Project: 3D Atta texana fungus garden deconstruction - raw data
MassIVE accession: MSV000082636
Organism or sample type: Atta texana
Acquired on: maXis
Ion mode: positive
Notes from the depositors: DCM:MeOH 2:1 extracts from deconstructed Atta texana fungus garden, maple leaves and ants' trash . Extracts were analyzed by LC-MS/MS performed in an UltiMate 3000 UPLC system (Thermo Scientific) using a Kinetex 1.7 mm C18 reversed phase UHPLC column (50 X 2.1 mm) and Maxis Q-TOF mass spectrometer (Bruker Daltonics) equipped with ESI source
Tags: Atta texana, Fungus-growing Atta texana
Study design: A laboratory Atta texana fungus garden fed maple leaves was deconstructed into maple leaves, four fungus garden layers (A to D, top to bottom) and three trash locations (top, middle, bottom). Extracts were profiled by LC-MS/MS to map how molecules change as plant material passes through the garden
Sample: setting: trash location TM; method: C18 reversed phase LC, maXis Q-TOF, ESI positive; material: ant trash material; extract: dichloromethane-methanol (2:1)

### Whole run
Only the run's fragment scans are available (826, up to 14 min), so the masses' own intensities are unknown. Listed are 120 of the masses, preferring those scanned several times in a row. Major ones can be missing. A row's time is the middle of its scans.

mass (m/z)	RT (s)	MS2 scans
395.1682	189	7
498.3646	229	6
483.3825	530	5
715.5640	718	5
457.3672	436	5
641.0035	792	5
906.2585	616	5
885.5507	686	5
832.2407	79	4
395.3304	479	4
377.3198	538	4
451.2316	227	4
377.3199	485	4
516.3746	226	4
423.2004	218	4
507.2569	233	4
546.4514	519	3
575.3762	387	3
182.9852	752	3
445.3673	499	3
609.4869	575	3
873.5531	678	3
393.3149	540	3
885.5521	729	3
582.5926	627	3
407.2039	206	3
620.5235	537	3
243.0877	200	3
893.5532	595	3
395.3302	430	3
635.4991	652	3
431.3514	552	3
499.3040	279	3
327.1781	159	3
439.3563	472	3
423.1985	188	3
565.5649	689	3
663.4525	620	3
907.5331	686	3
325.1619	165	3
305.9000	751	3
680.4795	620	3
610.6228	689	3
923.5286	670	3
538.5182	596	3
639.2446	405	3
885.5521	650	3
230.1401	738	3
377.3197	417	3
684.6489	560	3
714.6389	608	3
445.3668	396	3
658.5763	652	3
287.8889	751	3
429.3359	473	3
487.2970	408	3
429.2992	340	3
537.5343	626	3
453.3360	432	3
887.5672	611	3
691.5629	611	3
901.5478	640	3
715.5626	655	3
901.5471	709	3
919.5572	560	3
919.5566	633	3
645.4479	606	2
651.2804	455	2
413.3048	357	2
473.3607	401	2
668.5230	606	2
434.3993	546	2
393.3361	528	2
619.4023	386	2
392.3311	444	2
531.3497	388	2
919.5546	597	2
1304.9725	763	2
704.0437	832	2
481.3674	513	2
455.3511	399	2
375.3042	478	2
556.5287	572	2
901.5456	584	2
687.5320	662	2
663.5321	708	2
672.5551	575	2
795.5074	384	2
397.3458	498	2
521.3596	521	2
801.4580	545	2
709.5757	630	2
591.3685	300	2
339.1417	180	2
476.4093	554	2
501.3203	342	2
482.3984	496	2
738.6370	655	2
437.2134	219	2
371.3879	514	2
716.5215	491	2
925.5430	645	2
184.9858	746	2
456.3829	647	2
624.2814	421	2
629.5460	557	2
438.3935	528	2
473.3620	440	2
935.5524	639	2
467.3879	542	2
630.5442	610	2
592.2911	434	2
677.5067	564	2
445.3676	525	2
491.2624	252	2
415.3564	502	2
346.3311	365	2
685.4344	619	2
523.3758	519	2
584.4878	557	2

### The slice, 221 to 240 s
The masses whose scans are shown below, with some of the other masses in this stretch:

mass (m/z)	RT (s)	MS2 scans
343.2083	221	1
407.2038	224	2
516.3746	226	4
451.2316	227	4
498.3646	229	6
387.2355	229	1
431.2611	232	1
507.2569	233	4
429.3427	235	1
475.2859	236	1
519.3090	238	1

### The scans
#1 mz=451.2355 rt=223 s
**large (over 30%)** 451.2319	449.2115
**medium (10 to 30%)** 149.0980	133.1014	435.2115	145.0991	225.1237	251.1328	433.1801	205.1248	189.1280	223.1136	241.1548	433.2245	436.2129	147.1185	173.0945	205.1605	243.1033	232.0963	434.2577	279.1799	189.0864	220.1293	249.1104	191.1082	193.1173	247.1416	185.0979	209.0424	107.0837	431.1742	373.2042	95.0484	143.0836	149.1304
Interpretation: Losses from the precursor: H2O to 433.2245. Fragments with one fitting formula: 133.1014 C10H13+.

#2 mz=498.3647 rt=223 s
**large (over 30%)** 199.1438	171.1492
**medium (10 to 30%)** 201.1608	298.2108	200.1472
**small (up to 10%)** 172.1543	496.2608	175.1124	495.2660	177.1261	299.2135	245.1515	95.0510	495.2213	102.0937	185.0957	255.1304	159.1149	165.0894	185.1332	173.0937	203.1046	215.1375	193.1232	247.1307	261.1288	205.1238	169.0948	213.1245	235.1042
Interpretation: Fragments: 199.1438 C10H19N2O2+, 171.1492 C9H19N2O+. Likely formula C25H47N5O5 ([M+H]+, ion C25H48N5O5+).
Chance of each structure for C25H47N5O5 [M+H]+: CC(C)C(C=O)NC(=O)C(NC(=O)C(NC(=O)C(NC(=O)C(N)C(C)C)C(C)C)C(C)C)C(C)C (in silico) 0.12 | something else 0.88

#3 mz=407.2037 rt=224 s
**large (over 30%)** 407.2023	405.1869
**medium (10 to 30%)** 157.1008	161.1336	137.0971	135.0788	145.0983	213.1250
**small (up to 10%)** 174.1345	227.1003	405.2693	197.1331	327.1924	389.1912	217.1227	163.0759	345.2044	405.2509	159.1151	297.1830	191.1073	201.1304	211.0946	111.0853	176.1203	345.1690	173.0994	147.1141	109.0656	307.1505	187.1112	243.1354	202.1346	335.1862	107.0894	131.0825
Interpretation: Assigned ions: 157.1008 C12H13+, 135.0788 C7H12NaO+. Ion formula probably C20H32NaO7+.

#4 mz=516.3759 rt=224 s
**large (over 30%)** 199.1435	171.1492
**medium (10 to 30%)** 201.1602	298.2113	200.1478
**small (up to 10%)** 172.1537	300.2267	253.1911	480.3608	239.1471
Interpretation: Ion formula probably C25H50N5O6+. Another ion of the same compound would help confirm this.

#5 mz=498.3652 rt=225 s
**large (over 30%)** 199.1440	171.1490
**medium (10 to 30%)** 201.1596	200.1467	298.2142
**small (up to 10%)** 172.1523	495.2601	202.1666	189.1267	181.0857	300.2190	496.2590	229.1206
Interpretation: Peaks explained: 202.1666 C8H20N5O+, 201.1596 C10H21N2O2+, 199.1440 C10H19N2O2+, 189.1267 C13H17O+, 171.1490 C9H19N2O+. Likely formula C25H47N5O5 ([M+H]+, ion C25H48N5O5+).
Chance of each structure for C25H47N5O5 [M+H]+: CC(C)C(C=O)NC(=O)C(NC(=O)C(NC(=O)C(NC(=O)C(N)C(C)C)C(C)C)C(C)C)C(C)C (in silico) 0.12 | something else 0.88

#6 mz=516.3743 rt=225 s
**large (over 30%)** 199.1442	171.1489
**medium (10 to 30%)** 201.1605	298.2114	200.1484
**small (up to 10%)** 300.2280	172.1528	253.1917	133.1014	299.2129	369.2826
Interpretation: Ion formula probably C25H50N5O6+. Another ion of the same compound would help confirm this.

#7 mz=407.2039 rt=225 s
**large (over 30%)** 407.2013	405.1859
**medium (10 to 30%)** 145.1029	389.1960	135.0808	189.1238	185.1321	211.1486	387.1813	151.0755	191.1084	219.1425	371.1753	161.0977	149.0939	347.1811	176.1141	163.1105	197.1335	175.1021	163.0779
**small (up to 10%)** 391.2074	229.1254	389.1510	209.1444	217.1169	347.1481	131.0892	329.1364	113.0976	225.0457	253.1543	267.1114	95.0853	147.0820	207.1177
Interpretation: Fragments: 211.1486 C16H19+, 189.1238 C11H18NaO+, 185.1321 C14H17+, 151.0755 C9H11O2+, 149.0939 C8H14NaO+, 135.0808 C9H11O+. Ion formula probably C20H32NaO7+.

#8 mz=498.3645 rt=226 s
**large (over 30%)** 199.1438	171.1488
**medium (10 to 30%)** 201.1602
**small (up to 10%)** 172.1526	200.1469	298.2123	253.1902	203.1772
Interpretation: Fragment formulas: 199.1438 C10H19N2O2+, 171.1488 C9H19N2O+. Likely formula C25H47N5O5 ([M+H]+, ion C25H48N5O5+). Class: Carboxylic acids and derivatives.
Chance of each structure for C25H47N5O5 [M+H]+: CC(C)C(C=O)NC(=O)C(NC(=O)C(NC(=O)C(NC(=O)C(N)C(C)C)C(C)C)C(C)C)C(C)C (in silico) 0.12 | something else 0.88

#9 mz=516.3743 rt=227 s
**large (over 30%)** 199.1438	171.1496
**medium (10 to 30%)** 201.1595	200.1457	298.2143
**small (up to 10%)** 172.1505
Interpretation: Ion formula probably C25H50N5O6+. Another ion of the same compound would help confirm this.

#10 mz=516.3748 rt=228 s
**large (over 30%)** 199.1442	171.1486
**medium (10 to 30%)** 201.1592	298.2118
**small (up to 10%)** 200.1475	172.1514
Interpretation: Ion formula probably C25H50N5O6+. Another ion of the same compound would help confirm this.

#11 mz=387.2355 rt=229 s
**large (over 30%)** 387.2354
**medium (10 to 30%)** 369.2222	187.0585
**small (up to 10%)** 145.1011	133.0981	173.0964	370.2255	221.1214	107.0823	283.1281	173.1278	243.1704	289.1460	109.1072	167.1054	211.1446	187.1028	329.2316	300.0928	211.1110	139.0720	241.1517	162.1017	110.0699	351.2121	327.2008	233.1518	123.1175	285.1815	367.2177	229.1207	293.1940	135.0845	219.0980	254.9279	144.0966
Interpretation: Fragments with one fitting formula: 162.1017 C9H12N3+, 145.1011 C11H13+, 123.1175 C9H15+.

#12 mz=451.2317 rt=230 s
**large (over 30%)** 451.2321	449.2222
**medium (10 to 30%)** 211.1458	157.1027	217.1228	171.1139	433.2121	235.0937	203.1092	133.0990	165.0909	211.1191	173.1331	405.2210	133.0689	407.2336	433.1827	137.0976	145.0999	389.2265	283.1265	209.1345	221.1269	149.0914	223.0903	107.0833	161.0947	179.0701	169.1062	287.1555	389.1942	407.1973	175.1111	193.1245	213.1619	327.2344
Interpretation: Ion formula probably C24H35O8+. This scan alone may not settle the call. Some main peaks are unassigned, so the spectrum may be mixed.

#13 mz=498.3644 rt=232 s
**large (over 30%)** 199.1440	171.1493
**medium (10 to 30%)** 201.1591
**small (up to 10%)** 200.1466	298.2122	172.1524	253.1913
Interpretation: Fragments: 298.2122 C15H28N3O3+, 201.1591 C10H21N2O2+, 199.1440 C10H19N2O2+, 171.1493 C9H19N2O+. Likely formula C25H47N5O5 ([M+H]+, ion C25H48N5O5+).
Chance of each structure for C25H47N5O5 [M+H]+: CC(C)C(C=O)NC(=O)C(NC(=O)C(NC(=O)C(NC(=O)C(N)C(C)C)C(C)C)C(C)C)C(C)C (in silico) 0.12 | something else 0.88

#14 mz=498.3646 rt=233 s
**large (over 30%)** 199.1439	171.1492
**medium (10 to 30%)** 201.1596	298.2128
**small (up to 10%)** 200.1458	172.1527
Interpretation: Assigned ions: 298.2128 C15H28N3O3+, 201.1596 C10H21N2O2+, 199.1439 C10H19N2O2+, 171.1492 C9H19N2O+. Likely formula C25H47N5O5 ([M+H]+, ion C25H48N5O5+). Class: Carboxylic acids and derivatives.
Chance of each structure for C25H47N5O5 [M+H]+: CC(C)C(C=O)NC(=O)C(NC(=O)C(NC(=O)C(NC(=O)C(N)C(C)C)C(C)C)C(C)C)C(C)C (in silico) 0.12 | something else 0.88

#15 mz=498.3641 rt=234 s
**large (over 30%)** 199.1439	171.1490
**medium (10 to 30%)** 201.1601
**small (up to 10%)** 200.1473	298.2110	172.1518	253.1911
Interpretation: Assigned ions: 298.2110 C15H28N3O3+, 201.1601 C10H21N2O2+, 199.1439 C10H19N2O2+, 171.1490 C9H19N2O+. Likely formula C25H47N5O5 ([M+H]+, ion C25H48N5O5+). Class: Carboxylic acids and derivatives.
Chance of each structure for C25H47N5O5 [M+H]+: CC(C)C(C=O)NC(=O)C(NC(=O)C(NC(=O)C(NC(=O)C(N)C(C)C)C(C)C)C(C)C)C(C)C (in silico) 0.12 | something else 0.88

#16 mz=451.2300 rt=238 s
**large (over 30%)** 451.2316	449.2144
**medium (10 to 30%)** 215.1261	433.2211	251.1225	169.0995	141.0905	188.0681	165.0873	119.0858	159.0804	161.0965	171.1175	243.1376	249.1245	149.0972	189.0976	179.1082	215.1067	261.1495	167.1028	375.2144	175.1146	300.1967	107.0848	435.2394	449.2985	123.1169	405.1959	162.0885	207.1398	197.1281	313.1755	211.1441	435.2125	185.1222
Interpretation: Losses from the precursor: H2O to 433.2211. Ion formula probably C24H35O8+. This scan alone may not settle the call.

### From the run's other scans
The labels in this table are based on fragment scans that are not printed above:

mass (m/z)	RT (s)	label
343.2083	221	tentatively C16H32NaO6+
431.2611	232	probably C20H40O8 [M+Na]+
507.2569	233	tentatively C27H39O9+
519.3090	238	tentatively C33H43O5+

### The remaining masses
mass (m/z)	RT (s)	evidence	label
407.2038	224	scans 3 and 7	tentatively C20H32NaO7+
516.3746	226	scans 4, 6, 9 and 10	tentatively C25H50N5O6+
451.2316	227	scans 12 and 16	tentatively C24H35O8+ (the spectrum may be mixed)
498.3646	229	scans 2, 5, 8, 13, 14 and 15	probably C25H47N5O5 [M+H]+
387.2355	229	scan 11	no label
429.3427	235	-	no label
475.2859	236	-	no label